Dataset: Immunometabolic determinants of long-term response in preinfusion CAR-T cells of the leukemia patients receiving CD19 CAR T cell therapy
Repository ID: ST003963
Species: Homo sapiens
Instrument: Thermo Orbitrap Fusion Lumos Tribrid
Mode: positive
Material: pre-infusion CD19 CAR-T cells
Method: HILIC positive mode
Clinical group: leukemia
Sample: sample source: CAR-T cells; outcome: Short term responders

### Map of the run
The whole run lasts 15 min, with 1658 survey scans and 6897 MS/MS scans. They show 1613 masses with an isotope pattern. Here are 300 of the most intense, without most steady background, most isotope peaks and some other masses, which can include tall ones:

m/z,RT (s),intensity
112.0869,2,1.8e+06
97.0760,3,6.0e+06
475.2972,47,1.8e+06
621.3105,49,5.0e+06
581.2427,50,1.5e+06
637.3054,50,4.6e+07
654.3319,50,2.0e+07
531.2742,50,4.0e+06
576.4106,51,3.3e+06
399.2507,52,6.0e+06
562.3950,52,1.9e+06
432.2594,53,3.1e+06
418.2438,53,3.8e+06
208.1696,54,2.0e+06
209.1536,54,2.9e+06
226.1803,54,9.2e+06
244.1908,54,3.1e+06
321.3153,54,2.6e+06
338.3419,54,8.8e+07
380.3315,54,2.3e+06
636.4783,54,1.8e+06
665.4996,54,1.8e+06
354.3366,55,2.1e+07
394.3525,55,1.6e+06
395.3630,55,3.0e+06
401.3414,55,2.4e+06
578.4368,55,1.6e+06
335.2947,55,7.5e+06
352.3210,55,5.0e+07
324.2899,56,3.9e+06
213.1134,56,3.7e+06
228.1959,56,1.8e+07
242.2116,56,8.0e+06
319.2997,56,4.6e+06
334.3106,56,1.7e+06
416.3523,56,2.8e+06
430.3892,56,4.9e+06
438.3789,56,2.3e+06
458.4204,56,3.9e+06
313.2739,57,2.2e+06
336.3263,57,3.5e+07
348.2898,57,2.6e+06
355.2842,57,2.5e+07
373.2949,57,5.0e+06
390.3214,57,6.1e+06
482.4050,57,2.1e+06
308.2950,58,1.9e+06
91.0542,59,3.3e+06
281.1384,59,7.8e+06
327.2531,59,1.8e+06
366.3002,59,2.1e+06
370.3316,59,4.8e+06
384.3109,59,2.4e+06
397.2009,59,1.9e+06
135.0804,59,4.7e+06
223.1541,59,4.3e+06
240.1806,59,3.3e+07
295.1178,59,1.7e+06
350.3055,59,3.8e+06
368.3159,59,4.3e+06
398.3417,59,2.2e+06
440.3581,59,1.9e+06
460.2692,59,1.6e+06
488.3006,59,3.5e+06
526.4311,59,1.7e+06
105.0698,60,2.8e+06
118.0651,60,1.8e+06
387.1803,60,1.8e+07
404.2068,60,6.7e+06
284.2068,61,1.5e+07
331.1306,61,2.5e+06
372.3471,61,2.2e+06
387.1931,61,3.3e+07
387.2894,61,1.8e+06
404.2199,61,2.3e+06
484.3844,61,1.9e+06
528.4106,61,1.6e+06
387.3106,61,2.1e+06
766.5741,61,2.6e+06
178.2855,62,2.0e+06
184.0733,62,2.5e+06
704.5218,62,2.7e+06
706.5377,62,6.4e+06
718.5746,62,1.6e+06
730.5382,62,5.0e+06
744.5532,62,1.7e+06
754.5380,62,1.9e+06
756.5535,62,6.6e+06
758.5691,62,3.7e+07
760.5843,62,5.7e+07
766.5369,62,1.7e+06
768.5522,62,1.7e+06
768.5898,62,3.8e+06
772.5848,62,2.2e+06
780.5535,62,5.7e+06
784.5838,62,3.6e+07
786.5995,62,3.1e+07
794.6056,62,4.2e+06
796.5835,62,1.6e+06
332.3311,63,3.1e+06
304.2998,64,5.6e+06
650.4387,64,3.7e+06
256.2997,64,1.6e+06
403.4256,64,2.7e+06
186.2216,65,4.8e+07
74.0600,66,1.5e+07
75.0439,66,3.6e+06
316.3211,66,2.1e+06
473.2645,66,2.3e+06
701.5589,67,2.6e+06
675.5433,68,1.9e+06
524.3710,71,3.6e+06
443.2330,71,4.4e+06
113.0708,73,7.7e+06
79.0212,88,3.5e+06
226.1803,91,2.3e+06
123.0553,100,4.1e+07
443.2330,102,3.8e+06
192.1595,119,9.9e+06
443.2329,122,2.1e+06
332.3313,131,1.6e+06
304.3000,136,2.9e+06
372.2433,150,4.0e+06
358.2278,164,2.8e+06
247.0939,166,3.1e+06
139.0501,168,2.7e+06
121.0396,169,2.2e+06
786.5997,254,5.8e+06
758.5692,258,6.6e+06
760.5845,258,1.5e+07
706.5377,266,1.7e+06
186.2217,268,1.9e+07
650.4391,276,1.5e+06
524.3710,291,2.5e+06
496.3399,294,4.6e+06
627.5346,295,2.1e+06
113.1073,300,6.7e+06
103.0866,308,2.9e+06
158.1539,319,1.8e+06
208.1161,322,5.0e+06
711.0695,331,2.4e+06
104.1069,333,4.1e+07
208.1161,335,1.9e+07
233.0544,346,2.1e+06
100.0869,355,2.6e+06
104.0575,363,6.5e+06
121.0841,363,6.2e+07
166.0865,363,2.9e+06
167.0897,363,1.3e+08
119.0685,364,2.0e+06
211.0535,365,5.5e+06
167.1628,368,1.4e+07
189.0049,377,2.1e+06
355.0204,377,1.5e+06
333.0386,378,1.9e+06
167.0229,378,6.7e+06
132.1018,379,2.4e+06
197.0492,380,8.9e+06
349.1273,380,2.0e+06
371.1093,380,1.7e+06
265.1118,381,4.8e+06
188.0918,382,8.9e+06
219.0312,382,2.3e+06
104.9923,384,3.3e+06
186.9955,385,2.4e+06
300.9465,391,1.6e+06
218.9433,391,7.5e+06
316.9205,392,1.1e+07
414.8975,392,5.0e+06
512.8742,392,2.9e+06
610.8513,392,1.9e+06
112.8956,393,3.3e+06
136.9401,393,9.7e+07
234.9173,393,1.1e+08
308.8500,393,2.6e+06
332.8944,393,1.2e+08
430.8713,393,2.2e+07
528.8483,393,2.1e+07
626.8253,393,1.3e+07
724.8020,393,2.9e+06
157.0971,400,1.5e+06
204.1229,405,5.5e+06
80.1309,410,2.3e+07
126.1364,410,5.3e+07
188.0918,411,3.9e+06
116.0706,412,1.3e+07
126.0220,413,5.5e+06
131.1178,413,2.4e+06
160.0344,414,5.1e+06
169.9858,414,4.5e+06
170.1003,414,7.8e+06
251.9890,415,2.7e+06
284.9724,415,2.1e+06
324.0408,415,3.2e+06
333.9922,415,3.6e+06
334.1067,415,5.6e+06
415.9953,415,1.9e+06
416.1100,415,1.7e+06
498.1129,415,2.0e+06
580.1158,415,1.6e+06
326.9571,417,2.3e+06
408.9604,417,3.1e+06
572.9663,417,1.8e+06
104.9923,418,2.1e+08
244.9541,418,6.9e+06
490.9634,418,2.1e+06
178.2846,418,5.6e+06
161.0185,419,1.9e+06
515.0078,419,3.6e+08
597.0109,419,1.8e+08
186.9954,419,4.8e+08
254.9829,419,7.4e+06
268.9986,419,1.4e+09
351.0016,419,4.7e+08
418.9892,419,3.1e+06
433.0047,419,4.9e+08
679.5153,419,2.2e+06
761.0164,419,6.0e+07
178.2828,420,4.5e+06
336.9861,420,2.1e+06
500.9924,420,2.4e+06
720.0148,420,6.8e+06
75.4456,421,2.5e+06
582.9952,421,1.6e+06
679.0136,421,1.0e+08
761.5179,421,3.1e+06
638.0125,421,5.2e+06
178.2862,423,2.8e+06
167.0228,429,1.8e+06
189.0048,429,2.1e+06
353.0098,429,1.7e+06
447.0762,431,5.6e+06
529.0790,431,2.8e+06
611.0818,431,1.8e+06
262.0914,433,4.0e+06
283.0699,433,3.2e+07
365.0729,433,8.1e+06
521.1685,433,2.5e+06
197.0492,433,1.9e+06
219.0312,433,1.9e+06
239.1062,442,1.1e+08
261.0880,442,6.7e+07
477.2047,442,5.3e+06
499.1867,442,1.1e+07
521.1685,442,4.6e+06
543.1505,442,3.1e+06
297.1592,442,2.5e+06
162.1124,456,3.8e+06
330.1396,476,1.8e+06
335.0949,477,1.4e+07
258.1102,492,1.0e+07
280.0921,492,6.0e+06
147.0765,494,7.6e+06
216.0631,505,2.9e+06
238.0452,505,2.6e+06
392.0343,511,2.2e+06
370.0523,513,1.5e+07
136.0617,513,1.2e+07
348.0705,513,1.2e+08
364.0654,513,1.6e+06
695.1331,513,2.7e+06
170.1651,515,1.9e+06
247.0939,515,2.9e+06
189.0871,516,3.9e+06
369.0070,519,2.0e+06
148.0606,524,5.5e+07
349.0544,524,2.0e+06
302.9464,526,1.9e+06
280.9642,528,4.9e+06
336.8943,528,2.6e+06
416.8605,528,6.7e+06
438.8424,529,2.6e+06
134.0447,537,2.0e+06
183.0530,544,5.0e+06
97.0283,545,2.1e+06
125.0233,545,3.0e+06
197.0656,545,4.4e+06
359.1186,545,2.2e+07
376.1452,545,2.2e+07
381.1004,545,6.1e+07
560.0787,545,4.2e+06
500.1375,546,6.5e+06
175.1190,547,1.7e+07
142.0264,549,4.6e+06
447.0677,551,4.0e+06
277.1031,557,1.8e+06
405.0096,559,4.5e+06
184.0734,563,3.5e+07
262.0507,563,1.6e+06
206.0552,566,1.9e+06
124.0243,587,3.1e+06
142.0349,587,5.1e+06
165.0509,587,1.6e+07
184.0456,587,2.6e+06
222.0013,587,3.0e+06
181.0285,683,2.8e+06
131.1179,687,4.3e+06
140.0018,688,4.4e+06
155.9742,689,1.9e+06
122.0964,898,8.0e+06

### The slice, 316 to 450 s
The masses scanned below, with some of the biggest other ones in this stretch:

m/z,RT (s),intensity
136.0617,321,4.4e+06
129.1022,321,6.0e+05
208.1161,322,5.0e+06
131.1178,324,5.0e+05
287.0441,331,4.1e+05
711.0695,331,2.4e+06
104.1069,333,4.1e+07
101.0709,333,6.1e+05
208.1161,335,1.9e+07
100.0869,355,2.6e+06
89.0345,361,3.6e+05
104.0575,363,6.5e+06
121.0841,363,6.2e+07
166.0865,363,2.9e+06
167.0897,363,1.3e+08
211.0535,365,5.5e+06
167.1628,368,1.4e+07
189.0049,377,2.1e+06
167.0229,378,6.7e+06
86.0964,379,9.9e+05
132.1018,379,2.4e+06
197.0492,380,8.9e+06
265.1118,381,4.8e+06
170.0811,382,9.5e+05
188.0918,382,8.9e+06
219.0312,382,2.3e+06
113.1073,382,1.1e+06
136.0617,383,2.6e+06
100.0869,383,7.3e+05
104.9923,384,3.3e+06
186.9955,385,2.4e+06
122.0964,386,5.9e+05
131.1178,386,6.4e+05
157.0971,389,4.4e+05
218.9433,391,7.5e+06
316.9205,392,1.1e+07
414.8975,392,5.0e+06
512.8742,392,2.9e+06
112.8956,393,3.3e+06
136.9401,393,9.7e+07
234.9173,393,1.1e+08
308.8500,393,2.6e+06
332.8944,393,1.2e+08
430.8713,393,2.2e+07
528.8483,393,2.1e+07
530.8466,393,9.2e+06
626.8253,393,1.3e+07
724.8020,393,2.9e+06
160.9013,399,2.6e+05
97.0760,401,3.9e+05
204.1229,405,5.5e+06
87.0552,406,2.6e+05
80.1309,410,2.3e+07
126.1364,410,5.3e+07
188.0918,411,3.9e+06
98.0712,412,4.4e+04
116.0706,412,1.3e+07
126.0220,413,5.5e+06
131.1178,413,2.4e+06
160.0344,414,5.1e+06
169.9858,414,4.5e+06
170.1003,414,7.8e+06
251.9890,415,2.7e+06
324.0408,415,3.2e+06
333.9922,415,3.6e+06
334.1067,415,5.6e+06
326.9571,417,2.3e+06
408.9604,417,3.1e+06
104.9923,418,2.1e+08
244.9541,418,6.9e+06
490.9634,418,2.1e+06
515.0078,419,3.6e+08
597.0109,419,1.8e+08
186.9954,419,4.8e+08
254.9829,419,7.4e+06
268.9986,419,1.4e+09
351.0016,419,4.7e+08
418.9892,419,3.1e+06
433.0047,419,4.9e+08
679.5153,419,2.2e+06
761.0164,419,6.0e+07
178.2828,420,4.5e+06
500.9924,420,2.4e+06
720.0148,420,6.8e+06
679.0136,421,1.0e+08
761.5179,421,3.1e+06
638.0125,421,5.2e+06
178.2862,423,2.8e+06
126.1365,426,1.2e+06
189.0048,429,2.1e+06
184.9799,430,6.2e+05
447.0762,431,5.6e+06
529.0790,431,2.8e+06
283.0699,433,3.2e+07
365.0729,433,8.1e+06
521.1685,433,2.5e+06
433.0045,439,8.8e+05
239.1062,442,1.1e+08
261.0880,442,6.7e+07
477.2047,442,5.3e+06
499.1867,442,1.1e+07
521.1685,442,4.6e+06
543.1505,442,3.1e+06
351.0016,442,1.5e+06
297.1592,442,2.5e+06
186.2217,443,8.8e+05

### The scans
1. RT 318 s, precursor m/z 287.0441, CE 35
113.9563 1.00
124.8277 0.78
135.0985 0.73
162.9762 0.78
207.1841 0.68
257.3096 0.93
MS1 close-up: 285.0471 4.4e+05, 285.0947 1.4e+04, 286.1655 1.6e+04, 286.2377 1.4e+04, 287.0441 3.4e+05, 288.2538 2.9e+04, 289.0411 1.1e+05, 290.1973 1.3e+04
Tentative composition C10H13N4O2S2+. What was isolated is the M+2 isotope of that ion.

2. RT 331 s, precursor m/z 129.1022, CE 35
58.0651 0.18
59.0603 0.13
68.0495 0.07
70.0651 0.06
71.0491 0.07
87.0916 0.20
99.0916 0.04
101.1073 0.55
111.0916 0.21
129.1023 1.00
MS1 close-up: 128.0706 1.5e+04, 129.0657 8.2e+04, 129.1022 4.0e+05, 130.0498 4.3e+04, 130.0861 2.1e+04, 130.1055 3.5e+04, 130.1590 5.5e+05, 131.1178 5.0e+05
Likely formula C6H12N2O ([M+H]+, ion C6H13N2O+).
Fragment ions:
m/z 58.0651 C3H8N+ (C3H5NO lost)
m/z 59.0603 C2H7N2+ (C4H6O lost)
m/z 68.0495 C4H6N+ (C2H7NO lost)
m/z 70.0651 C4H8N+ (C2H5NO lost)
m/z 71.0491 C4H7O+ (C2H6N2 lost)
m/z 87.0916 C4H11N2+ (C2H2O lost)
m/z 99.0916 C5H11N2+ (CH2O lost)
m/z 101.1073 C5H13N2+ (CO lost)
m/z 111.0916 C6H11N2+ (H2O lost)
m/z 129.1023 precursor
Possible structures for C6H12N2O [M+H]+ (probability):
4-methylpiperazine-1-carbaldehyde, CN1CCN(C=O)CC1, p=0.35
1-Acetylpiperazine, CC(=O)N1CCNCC1, p=0.04
none of these, p=0.61

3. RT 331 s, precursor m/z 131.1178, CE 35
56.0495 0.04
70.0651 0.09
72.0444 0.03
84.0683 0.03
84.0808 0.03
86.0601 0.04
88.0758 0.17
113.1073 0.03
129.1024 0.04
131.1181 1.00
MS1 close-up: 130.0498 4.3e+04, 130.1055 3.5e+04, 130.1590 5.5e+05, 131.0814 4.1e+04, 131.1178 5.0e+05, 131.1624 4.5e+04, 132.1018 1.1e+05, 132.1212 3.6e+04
Tentative: 1-Piperazineethanol (C6H14N2O, [M+H]+), OCCN1CCNCC1, or a close isomer.
Fragment ions:
m/z 56.0495 C3H6N+ (C3H9NO lost)
m/z 70.0651 C4H8N+ (C2H7NO lost)
m/z 84.0808 C5H10N+ (CH5NO lost)
m/z 88.0758 C4H10NO+ (C2H5N lost)
m/z 113.1073 C6H13N2+ (H2O lost)
m/z 131.1181 precursor

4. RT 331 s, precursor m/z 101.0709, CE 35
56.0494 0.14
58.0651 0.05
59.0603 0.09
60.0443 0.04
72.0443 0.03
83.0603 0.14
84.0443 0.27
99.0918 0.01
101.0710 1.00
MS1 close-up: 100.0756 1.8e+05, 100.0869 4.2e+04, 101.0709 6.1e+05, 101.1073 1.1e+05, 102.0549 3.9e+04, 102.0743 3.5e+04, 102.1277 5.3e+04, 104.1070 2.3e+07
Likely formula C4H8N2O ([M+H]+, ion C4H9N2O+).
Fragment ions:
m/z 56.0494 C3H6N+ (CH3NO lost)
m/z 58.0651 C3H8N+ (HNCO lost)
m/z 59.0603 C2H7N2+ (C2H2O lost)
m/z 60.0443 C2H6NO+ (C2H3N lost)
m/z 72.0443 C3H6NO+ (CH3N lost)
m/z 83.0603 C4H7N2+ (H2O lost)
m/z 84.0443 C4H6NO+ (NH3 lost)
m/z 101.0710 precursor

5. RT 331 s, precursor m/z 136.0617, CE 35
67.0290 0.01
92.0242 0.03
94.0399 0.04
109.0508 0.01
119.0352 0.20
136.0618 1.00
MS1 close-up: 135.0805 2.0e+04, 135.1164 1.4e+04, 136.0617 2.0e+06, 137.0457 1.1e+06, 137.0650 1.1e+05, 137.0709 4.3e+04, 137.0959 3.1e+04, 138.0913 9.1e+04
Adenine, C5H5N5, [M+H]+, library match (level 2). SMILES Nc1ncnc2[nH]cnc12. Belongs to Organoheterocyclic compounds / Imidazopyrimidines.
Fragment ions:
m/z 67.0290 C3H3N2+ (C2H3N3 lost)
m/z 92.0242 C4H2N3+ (CH4N2 lost)
m/z 94.0399 C4H4N3+ (CH2N2 lost)
m/z 109.0508 C4H5N4+ (HCN lost)
m/z 119.0352 C5H3N4+ (NH3 lost)
m/z 136.0618 precursor

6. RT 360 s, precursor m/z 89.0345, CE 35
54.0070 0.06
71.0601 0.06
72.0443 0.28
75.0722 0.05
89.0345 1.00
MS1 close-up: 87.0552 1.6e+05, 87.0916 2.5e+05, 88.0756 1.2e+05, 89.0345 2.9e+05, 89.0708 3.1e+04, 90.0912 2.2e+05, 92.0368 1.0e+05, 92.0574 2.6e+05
Tentative composition C2H5N2O2+.

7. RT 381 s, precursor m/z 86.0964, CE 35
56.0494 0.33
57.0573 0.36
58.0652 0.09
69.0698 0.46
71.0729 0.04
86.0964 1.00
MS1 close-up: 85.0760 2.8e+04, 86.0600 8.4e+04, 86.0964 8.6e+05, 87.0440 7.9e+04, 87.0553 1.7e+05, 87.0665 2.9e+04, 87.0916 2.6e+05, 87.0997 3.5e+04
Ion formula C5H12N+; adduct and structure open. A better scan would help confirm this.
Fragment ions:
m/z 56.0494 C3H6N+ (C2H6 lost)
m/z 58.0652 C3H8N+ (C2H4 lost)
m/z 69.0698 C5H9+ (NH3 lost)
m/z 86.0964 precursor

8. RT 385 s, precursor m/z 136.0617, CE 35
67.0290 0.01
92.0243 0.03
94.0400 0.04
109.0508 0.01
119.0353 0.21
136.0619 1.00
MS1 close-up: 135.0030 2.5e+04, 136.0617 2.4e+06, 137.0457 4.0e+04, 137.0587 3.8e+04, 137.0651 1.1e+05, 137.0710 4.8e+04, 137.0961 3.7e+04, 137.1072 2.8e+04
Putatively Adenine (C5H5N5, [M+H]+): Nc1ncnc2[nH]cnc12. Belongs to Organoheterocyclic compounds > Imidazopyrimidines.
Fragment ions:
m/z 67.0290 C3H3N2+ (C2H3N3 lost)
m/z 92.0243 C4H2N3+ (CH4N2 lost)
m/z 94.0400 C4H4N3+ (CH2N2 lost)
m/z 109.0508 C4H5N4+ (HCN lost)
m/z 119.0353 C5H3N4+ (NH3 lost)
m/z 136.0619 precursor

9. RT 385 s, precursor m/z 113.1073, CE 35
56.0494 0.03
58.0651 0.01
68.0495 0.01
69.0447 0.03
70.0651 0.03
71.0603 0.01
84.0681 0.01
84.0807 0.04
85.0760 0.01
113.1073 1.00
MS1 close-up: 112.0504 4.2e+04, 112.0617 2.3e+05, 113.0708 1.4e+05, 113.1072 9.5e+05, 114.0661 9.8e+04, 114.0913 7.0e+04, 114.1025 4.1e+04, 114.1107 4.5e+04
[M+H]+ of C6H12N2. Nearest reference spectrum 1,4-Diazabicyclo[2.2.2]octane, C1CN2CCN1CC2; the fit is partial, so an isomer is as likely. Belongs to Organoheterocyclic compounds > Diazinanes.
Fragment ions:
m/z 56.0494 C3H6N+ (C3H7N lost)
m/z 58.0651 C3H8N+ (C3H5N lost)
m/z 70.0651 C4H8N+ (C2H5N lost)
m/z 84.0807 C5H10N+ (CH3N lost)
m/z 113.1073 precursor

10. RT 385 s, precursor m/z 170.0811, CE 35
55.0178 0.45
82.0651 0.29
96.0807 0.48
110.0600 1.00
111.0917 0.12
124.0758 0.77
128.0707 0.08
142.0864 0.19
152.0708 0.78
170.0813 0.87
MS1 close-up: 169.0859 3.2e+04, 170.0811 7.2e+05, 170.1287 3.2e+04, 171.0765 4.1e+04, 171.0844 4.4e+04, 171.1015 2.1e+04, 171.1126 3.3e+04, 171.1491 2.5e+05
Ion formula C8H12NO3+; adduct and structure open.
Fragment ions:
m/z 55.0178 C3H3O+
m/z 82.0651 C5H8N+ (C3H4O3 lost)
m/z 96.0807 C6H10N+ (C2H2O3 lost)
m/z 110.0600 C6H8NO+ (C2H4O2 lost)
m/z 124.0758 C7H10NO+ (CH2O2 lost)
m/z 128.0707 C6H10NO2+ (C2H2O lost)
m/z 142.0864 C7H12NO2+ (CO lost)
m/z 152.0708 C8H10NO2+ (H2O lost)
m/z 170.0813 precursor

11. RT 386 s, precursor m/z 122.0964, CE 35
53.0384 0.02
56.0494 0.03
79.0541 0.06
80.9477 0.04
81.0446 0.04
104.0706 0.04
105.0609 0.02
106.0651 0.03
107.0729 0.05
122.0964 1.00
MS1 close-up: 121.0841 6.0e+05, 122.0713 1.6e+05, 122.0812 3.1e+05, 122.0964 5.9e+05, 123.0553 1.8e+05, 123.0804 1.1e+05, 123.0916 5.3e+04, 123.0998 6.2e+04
Likely formula C8H11N ([M+H]+, ion C8H12N+). Likely class: Pyridines and derivatives.
Fragment ions:
m/z 53.0384 C4H5+ (C4H7N lost)
m/z 56.0494 C3H6N+ (C5H6 lost)
m/z 79.0541 C6H7+ (C2H5N lost)
m/z 106.0651 C7H8N+ (CH4 lost)
m/z 107.0729 C7H9N+•
m/z 122.0964 precursor
Possible structures for C8H11N [M+H]+ (probability):
2,4,6-Trimethylpyridine, Cc1cc(C)nc(C)c1, p=0.40
2,3,6-trimethylpyridine, Cc1ccc(C)c(C)n1, p=0.06
none of these, p=0.54

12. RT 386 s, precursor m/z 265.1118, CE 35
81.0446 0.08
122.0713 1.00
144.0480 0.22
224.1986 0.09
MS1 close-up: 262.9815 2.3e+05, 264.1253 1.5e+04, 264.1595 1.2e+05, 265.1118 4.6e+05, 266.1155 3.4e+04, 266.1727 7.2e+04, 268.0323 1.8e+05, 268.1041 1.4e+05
Ion formula C12H17N4OS+; adduct and structure open. Likely class: Diazines.
Fragment ions:
m/z 81.0446 C4H5N2+
m/z 122.0713 C6H8N3+
m/z 144.0480 C6H10NOS+

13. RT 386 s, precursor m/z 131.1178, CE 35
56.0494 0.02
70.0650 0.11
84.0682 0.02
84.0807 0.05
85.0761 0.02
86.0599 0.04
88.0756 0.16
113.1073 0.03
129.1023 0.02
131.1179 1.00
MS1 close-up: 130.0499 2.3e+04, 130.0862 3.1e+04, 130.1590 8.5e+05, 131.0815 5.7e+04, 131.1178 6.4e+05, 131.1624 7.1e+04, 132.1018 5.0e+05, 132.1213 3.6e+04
[M+H]+ of C6H14N2O. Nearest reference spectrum 1-Piperazineethanol, OCCN1CCNCC1; the fit is partial, so an isomer is as likely.
Fragment ions:
m/z 56.0494 C3H6N+ (C3H9NO lost)
m/z 70.0650 C4H8N+ (C2H7NO lost)
m/z 84.0807 C5H10N+ (CH5NO lost)
m/z 88.0756 C4H10NO+ (C2H5N lost)
m/z 113.1073 C6H13N2+ (H2O lost)
m/z 131.1179 precursor

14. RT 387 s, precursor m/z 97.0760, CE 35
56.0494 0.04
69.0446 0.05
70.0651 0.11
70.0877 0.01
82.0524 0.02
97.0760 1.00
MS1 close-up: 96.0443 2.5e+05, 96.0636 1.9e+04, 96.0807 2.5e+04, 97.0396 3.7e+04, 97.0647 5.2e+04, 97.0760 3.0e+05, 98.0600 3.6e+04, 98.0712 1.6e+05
Ion formula C5H9N2+; adduct and structure open.
Fragment ions:
m/z 56.0494 C3H6N+ (C2H3N lost)
m/z 69.0446 C3H5N2+ (C2H4 lost)
m/z 70.0651 C4H8N+ (HCN lost)
m/z 97.0760 precursor

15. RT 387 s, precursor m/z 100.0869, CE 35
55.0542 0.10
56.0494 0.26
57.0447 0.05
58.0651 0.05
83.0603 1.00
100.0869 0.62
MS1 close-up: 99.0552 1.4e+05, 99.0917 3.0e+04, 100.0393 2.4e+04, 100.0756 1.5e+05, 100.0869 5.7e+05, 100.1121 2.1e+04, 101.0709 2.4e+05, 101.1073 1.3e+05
Likely formula C4H9N3 ([M+H]+, ion C4H10N3+).
Fragment ions:
m/z 56.0494 C3H6N+ (CH4N2 lost)
m/z 57.0447 C2H5N2+ (C2H5N lost)
m/z 58.0651 C3H8N+ (CH2N2 lost)
m/z 83.0603 C4H7N2+ (NH3 lost)
m/z 100.0869 precursor

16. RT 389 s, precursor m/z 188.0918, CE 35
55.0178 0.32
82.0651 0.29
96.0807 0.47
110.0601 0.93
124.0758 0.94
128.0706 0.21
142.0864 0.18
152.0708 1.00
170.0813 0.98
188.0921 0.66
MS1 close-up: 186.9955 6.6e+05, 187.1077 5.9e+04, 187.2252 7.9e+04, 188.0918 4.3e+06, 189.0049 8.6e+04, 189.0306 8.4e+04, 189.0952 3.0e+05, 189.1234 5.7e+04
Likely formula C8H13NO4 ([M+H]+, ion C8H14NO4+).
Fragment ions:
m/z 55.0178 C3H3O+
m/z 82.0651 C5H8N+
m/z 96.0807 C6H10N+ (C2H4O4 lost)
m/z 110.0601 C6H8NO+ (C2H6O3 lost)
m/z 124.0758 C7H10NO+ (CH2O2 + H2O lost)
m/z 128.0706 C6H10NO2+ (C2H4O2 lost)
m/z 142.0864 C7H12NO2+ (CH2O2 lost)
m/z 152.0708 C8H10NO2+ (2 H2O lost)
m/z 170.0813 C8H12NO3+ (H2O lost)
m/z 188.0921 precursor
Possible structures for C8H13NO4 [M+H]+ (probability):
N=C(CCCC(=O)O)CCC(=O)O (in silico), p=0.11
none of these, p=0.89

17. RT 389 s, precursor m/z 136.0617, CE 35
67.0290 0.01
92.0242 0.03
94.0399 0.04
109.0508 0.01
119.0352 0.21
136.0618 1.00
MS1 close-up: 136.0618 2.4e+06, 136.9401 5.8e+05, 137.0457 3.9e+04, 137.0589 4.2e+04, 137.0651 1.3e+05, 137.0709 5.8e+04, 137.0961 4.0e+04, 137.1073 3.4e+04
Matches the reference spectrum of Adenine. Formula C5H5N5, ion [M+H]+, structure c12ncnc(N)c1nc[nH]2. Class: Organoheterocyclic compounds > Imidazopyrimidines.
Fragment ions:
m/z 67.0290 C3H3N2+ (C2H3N3 lost)
m/z 92.0242 C4H2N3+ (CH4N2 lost)
m/z 94.0399 C4H4N3+ (CH2N2 lost)
m/z 109.0508 C4H5N4+ (HCN lost)
m/z 119.0352 C5H3N4+ (NH3 lost)
m/z 136.0618 precursor

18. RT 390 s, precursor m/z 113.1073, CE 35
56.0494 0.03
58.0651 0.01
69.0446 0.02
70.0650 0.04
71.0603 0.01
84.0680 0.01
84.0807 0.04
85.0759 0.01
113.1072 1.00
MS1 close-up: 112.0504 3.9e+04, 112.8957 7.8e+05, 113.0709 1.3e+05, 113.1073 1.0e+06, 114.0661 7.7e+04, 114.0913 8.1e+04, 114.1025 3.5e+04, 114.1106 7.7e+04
Neutral formula C6H12N2 ([M+H]+); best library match 1,4-Diazabicyclo[2.2.2]octane, SMILES C1CN2CCN1CC2. Regioisomers cannot be ruled out by MS2. Class: Organoheterocyclic compounds / Diazinanes.
Fragment ions:
m/z 56.0494 C3H6N+ (C3H7N lost)
m/z 58.0651 C3H8N+ (C3H5N lost)
m/z 70.0650 C4H8N+ (C2H5N lost)
m/z 84.0807 C5H10N+ (CH3N lost)
m/z 113.1072 precursor

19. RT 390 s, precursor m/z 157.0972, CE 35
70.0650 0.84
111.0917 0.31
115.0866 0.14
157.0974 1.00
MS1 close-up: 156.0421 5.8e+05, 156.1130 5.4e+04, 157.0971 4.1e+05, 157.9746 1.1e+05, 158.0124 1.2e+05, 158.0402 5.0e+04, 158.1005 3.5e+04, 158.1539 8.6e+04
Likely formula C7H12N2O2 ([M+H]+, ion C7H13N2O2+). Likely class: Carboxylic acids and derivatives.
Fragment ions:
m/z 70.0650 C4H8N+ (C3H5NO2 lost)
m/z 111.0917 C6H11N2+ (CH2O2 lost)
m/z 115.0866 C5H11N2O+ (C2H2O lost)
m/z 157.0974 precursor
Possible structures for C7H12N2O2 [M+H]+ (probability):
4-Homoectoine, CC1=NCCCC(C(=O)O)N1, p=0.18
none of these, p=0.82

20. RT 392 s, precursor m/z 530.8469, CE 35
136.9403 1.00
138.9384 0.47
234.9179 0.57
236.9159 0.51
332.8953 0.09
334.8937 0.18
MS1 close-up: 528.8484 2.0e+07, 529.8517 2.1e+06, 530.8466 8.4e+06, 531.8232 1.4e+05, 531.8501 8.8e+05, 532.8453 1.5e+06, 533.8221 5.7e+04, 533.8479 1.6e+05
Likely inorganic or metal-containing ion.

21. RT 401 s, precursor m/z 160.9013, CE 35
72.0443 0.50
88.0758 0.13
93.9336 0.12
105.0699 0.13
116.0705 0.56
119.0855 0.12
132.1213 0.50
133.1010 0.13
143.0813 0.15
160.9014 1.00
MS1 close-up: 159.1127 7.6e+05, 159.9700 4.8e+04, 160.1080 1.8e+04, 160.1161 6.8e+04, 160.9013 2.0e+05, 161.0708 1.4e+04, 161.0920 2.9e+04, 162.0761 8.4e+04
Formula: undetermined. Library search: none.

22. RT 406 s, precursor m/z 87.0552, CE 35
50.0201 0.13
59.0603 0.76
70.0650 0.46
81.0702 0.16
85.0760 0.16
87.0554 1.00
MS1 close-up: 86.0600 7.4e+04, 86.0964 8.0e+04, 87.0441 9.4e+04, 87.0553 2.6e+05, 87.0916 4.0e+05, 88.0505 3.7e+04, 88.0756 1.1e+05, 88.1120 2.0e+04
Ion formula C3H7N2O+; adduct and structure open. The spectrum may be mixed.

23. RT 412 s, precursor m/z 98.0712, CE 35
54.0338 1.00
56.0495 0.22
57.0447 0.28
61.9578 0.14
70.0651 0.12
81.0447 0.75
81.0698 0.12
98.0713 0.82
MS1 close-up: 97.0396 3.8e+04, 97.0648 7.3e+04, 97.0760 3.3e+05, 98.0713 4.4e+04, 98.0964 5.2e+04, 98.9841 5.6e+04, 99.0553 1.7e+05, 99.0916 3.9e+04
Precursor loses NH3 to 81.0447. Candidate ion formulas, none certain: C4H8N3+, score 0.97. Top candidate: [M+H]+ of C4H7N3. Under C4H8N3+: assigned product ions: 81.0447 C4H5N2+, 57.0447 C2H5N2+, 56.0495 C3H6N+, 54.0338 C3H4N+. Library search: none. The spectrum may be mixed.

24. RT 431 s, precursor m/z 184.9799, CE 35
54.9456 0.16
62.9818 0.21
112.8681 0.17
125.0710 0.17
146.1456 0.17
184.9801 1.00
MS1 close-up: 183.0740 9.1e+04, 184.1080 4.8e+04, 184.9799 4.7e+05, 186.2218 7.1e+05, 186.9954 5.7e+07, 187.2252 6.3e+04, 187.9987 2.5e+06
Likely inorganic or metal-containing ion.

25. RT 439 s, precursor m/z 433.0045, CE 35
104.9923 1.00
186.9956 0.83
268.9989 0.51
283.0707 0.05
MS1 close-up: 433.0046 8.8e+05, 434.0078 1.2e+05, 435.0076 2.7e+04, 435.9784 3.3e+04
Probably not a sample metabolite as such: salt cluster ion, C10H15O10Na6+.

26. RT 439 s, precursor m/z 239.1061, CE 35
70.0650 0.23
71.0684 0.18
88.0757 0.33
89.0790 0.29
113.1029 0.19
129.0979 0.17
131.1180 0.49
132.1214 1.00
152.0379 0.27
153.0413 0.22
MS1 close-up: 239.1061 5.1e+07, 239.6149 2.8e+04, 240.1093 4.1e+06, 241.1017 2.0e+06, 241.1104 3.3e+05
Ion formula C8H19N2O4S+; adduct and structure open. Some main peaks are unassigned, so the spectrum may be mixed.

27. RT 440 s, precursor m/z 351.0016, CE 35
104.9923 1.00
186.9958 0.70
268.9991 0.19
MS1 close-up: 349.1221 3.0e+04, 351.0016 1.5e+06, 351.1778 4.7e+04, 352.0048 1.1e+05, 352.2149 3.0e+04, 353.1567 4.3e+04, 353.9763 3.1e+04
Probably not a sample metabolite as such: salt cluster ion, C8H12O8Na5+.

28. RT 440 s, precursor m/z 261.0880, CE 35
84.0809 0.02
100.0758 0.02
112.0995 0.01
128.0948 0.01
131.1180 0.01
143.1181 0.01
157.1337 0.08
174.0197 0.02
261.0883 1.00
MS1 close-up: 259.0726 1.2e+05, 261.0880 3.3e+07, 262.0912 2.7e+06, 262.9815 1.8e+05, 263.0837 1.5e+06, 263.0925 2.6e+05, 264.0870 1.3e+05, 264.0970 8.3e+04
Comes out with scan 26, and together they fit one molecule, C8H18N2O4S, as [M+H]+ there and [M+Na]+ here. Likely 4-(2-Hydroxyethyl)-1-piperazineethanesulfonic acid, O=S(=O)(O)CCN1CCN(CCO)CC1 (C8H18N2O4S, [M+Na]+). Likely class: Diazinanes.
Fragment ions:
m/z 84.0809 C5H10N+
m/z 100.0758 C5H10NO+
m/z 131.1180 C6H15N2O+
m/z 143.1181 C7H15N2O+
m/z 157.1337 C8H17N2O+
m/z 174.0197 C4H9NNaO3S+ (C4H9NO lost)
m/z 261.0883 precursor
Possible structures for C8H18N2O4S [M+Na]+ (probability):
4-(2-Hydroxyethyl)-1-piperazineethanesulfonic acid, O=S(=O)(O)CCN1CCN(CCO)CC1, p=0.88
none of these, p=0.12

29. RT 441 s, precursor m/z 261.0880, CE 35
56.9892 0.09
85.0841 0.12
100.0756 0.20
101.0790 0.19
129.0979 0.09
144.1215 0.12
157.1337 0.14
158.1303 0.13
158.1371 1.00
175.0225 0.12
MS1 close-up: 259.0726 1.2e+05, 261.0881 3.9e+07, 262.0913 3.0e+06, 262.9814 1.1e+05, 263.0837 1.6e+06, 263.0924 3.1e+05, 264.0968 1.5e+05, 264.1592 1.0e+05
Comes out with scan 26, and the two masses fit one molecule, C8H18N2O4S, as [M+H]+ there and [M+Na]+ here. The ion is then C8H18N2NaO4S+.

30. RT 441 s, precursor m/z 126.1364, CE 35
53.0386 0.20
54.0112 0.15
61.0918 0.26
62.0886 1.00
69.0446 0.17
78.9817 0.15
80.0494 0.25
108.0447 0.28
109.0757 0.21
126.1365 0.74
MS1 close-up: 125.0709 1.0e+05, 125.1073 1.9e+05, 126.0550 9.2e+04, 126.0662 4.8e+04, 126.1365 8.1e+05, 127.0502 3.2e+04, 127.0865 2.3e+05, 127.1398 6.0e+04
Formula: undetermined. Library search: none.

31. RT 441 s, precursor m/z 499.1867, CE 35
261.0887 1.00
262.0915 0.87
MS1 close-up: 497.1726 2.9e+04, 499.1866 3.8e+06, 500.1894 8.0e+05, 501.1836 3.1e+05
Elutes with scan 28, and together they fit one molecule, C8H18N2O4S, as [M+Na]+ there and [2M+Na]+ here. That would make the ion C16H36N4NaO8S2+.

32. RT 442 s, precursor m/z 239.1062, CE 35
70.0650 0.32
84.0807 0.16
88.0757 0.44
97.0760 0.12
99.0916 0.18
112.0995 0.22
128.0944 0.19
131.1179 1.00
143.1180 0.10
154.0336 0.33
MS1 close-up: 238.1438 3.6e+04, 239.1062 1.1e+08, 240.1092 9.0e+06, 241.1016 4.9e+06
Appears at about the same time as scan 28, and the two masses fit one molecule, C8H18N2O4S, as [M+Na]+ there and [M+H]+ here. Likely 4-(2-Hydroxyethyl)-1-piperazineethanesulfonic acid, O=S(=O)(O)CCN1CCN(CCO)CC1 (C8H18N2O4S, [M+H]+). Likely class: Diazinanes.
Fragment ions:
m/z 70.0650 C4H8N+
m/z 84.0807 C5H10N+
m/z 88.0757 C4H10NO+
m/z 97.0760 C5H9N2+
m/z 99.0916 C5H11N2+
m/z 131.1179 C6H15N2O+
m/z 143.1180 C7H15N2O+ (CH4O3S lost)
Possible structures for C8H18N2O4S [M+H]+ (probability):
4-(2-Hydroxyethyl)-1-piperazineethanesulfonic acid, O=S(=O)(O)CCN1CCN(CCO)CC1, p=0.83
none of these, p=0.17

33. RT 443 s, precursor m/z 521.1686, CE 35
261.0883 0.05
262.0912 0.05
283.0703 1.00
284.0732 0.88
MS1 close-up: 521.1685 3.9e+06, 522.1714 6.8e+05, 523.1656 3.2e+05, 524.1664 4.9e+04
Candidate ion formulas, none certain: C22H35O10P2+, score 0.26. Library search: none.

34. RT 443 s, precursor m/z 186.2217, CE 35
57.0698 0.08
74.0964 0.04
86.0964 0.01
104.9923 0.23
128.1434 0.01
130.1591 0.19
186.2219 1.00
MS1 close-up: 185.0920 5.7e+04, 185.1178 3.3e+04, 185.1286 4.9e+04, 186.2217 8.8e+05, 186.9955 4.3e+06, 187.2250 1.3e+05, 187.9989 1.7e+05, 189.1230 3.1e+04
Ion formula C12H28N+; adduct and structure open. Likely class: Organonitrogen compounds.
Fragment ions:
m/z 57.0698 C4H9+
m/z 74.0964 C4H12N+
m/z 86.0964 C5H12N+
m/z 128.1434 C8H18N+ (C4H10 lost)
m/z 130.1591 C8H20N+ (C4H8 lost)
m/z 186.2219 precursor

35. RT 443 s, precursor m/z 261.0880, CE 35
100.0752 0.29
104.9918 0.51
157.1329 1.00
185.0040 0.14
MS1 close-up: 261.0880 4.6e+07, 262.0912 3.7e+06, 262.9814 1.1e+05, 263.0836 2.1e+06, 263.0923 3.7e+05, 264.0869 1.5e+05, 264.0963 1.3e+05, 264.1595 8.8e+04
Comes out with scan 26, and together they fit one molecule, C8H18N2O4S, as [M+H]+ there and [M+Na]+ here. [M+Na]+ of C8H18N2O4S: 4-(2-Hydroxyethyl)-1-piperazineethanesulfonic acid, O=S(=O)(O)CCN1CCN(CCO)CC1. Likely class: Diazinanes. A better scan would help confirm this.
Fragment ions:
m/z 100.0752 C5H10NO+
m/z 157.1329 C8H17N2O+
Possible structures for C8H18N2O4S [M+Na]+ (probability):
4-(2-Hydroxyethyl)-1-piperazineethanesulfonic acid, O=S(=O)(O)CCN1CCN(CCO)CC1, p=0.91
none of these, p=0.09

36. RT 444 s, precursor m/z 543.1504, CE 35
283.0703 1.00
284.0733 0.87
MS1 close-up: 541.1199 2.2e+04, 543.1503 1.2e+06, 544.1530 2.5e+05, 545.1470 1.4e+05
Formula: undetermined. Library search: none.

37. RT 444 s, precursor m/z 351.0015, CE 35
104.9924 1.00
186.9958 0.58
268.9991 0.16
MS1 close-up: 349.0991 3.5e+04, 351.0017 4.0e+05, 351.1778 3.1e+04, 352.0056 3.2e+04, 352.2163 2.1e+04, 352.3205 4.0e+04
Probably not a sample metabolite as such: salt cluster ion, C8H12O8Na5+.

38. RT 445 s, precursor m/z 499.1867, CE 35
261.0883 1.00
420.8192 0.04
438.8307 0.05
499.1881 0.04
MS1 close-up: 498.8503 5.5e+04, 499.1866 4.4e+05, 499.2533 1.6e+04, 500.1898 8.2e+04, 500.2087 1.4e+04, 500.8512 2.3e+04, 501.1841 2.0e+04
Elutes with scan 28, and together they fit one molecule, C8H18N2O4S, as [M+Na]+ there and [2M+Na]+ here. So this ion is probably C16H36N4NaO8S2+.

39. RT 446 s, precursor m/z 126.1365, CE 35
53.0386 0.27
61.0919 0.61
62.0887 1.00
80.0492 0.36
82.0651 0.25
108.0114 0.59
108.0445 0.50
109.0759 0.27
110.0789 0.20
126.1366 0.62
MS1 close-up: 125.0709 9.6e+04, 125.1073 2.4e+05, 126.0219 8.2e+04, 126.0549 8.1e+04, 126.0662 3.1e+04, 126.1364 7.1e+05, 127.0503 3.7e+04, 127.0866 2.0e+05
Formula: undetermined. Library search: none.

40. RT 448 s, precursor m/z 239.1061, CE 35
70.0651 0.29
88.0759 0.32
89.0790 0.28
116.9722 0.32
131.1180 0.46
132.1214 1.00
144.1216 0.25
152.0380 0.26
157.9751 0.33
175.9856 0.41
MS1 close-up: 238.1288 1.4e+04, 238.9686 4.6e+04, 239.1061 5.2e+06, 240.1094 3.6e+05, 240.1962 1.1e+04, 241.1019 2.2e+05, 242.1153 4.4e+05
Elutes with scan 28, and together they fit one molecule, C8H18N2O4S, as [M+Na]+ there and [M+H]+ here. The ion is then C8H19N2O4S+.

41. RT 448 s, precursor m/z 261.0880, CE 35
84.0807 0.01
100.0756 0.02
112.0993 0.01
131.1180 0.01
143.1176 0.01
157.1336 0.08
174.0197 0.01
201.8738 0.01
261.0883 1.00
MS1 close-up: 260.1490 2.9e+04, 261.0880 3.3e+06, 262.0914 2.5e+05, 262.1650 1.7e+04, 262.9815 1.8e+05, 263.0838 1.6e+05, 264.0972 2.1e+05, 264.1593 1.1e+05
Appears at about the same time as scan 26, and the two masses fit one molecule, C8H18N2O4S, as [M+H]+ there and [M+Na]+ here. Likely 4-(2-Hydroxyethyl)-1-piperazineethanesulfonic acid, O=S(=O)(O)CCN1CCN(CCO)CC1 (C8H18N2O4S, [M+Na]+). Likely class: Diazinanes.
Fragment ions:
m/z 84.0807 C5H10N+
m/z 100.0756 C5H10NO+
m/z 131.1180 C6H15N2O+
m/z 143.1176 C7H15N2O+
m/z 157.1336 C8H17N2O+
m/z 174.0197 C4H9NNaO3S+ (C4H9NO lost)
m/z 261.0883 precursor
Possible structures for C8H18N2O4S [M+Na]+ (probability):
4-(2-Hydroxyethyl)-1-piperazineethanesulfonic acid, O=S(=O)(O)CCN1CCN(CCO)CC1, p=0.88
none of these, p=0.12

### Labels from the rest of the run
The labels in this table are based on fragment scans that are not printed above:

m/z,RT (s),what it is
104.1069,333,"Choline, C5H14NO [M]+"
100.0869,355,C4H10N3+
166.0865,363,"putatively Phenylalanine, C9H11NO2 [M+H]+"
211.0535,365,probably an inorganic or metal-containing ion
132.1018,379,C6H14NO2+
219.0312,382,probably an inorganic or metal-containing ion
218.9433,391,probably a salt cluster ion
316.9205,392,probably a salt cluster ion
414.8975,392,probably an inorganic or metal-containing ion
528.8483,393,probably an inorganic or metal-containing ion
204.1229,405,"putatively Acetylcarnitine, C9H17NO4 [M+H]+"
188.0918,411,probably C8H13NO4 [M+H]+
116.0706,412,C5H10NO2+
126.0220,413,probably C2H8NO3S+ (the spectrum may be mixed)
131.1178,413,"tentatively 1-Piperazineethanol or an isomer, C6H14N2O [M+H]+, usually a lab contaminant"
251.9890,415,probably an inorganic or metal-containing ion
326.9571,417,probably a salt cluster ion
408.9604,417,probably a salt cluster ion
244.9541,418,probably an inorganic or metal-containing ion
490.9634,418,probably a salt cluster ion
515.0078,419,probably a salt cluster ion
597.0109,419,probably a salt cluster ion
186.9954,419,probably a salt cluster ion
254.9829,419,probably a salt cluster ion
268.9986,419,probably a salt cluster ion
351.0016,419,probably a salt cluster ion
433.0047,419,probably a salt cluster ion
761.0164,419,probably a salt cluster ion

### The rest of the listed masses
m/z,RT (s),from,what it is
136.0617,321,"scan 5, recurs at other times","putatively Adenine, C5H5N5 [M+H]+ (perhaps background, or a peak's tail)"
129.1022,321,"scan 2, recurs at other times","probably C6H12N2O [M+H]+ (perhaps background, or a peak's tail)"
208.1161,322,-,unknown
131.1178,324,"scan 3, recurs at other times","tentatively 1-Piperazineethanol or an isomer, C6H14N2O [M+H]+, usually a lab contaminant (perhaps background, or a peak's tail)"
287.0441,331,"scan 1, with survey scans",probably an isotope peak of 285.0471
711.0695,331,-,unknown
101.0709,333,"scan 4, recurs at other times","probably C4H8N2O [M+H]+ (perhaps background, or a peak's tail)"
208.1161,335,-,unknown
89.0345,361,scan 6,tentatively C2H5N2O2+
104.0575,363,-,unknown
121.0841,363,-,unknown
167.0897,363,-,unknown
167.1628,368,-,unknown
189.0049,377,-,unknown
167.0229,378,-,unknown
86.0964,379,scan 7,probably C5H12N+
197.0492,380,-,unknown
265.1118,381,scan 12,C12H17N4OS+
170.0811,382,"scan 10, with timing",probably [M+H-H2O]+ of the molecule that gives 188.0918 (C8H13NO4)
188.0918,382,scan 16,probably C8H13NO4 [M+H]+
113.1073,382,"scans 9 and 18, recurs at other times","putatively 1,4-Diazabicyclo[2.2.2]octane, C6H12N2 [M+H]+, usually a lab contaminant (perhaps background, or a peak's tail)"
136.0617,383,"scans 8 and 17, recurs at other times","putatively Adenine, C5H5N5 [M+H]+ (perhaps background, or a peak's tail)"
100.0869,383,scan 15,probably C4H9N3 [M+H]+
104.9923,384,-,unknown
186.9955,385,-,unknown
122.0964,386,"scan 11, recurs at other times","probably C8H11N [M+H]+ (perhaps background, or a peak's tail)"
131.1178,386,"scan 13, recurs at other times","tentatively 1-Piperazineethanol or an isomer, C6H14N2O [M+H]+, usually a lab contaminant (perhaps background, or a peak's tail)"
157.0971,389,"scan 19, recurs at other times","probably C7H12N2O2 [M+H]+ (perhaps background, or a peak's tail)"
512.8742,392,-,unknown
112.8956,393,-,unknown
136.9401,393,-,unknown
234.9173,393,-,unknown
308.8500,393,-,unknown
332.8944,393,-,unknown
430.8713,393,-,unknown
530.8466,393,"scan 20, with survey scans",probably an isotope peak of 528.8483
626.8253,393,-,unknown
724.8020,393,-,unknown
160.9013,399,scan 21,unknown
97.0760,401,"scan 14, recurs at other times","C5H9N2+ (perhaps background, or a peak's tail)"
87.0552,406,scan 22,probably C3H7N2O+ (the spectrum may be mixed)
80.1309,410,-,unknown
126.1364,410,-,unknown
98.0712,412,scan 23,unknown
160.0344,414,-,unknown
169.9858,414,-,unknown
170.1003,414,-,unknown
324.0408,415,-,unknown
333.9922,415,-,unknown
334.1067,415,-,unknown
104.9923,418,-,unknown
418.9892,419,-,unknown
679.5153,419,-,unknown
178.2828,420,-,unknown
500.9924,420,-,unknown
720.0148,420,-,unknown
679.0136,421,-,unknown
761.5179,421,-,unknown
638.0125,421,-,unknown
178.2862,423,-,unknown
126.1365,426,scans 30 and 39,unknown
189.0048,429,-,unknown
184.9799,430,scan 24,probably an inorganic or metal-containing ion
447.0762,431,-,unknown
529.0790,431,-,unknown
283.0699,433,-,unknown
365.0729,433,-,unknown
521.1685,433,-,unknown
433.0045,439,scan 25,probably a salt cluster ion
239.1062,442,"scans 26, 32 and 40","likely 4-(2-Hydroxyethyl)-1-piperazineethanesulfonic acid, C8H18N2O4S [M+H]+, usually a lab contaminant"
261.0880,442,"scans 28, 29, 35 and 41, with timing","probably [M+Na]+ of the molecule that gives 239.1062 (C8H18N2O4S), usually a lab contaminant"
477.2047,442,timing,"probably [2M+H]+ of the molecule that gives 239.1062 (C8H18N2O4S), usually a lab contaminant"
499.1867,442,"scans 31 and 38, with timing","probably [2M+Na]+ of the molecule that gives 239.1062 (C8H18N2O4S), usually a lab contaminant"
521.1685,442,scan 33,unknown
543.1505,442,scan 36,unknown
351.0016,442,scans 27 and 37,probably a salt cluster ion
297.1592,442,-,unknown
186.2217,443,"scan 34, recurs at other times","C12H28N+ (perhaps background, or a peak's tail)"

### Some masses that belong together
- At 382 s, 2 masses probably come from one molecule, C8H13NO4: 188.0918 [M+H]+ and 170.0811 [M+H-H2O]+.
- At 442 s, 4 masses probably come from one molecule, likely 4-(2-Hydroxyethyl)-1-piperazineethanesulfonic acid (C8H18N2O4S), usually a lab contaminant: 239.1062 [M+H]+, 261.0880 [M+Na]+, 477.2047 [2M+H]+ and 499.1867 [2M+Na]+.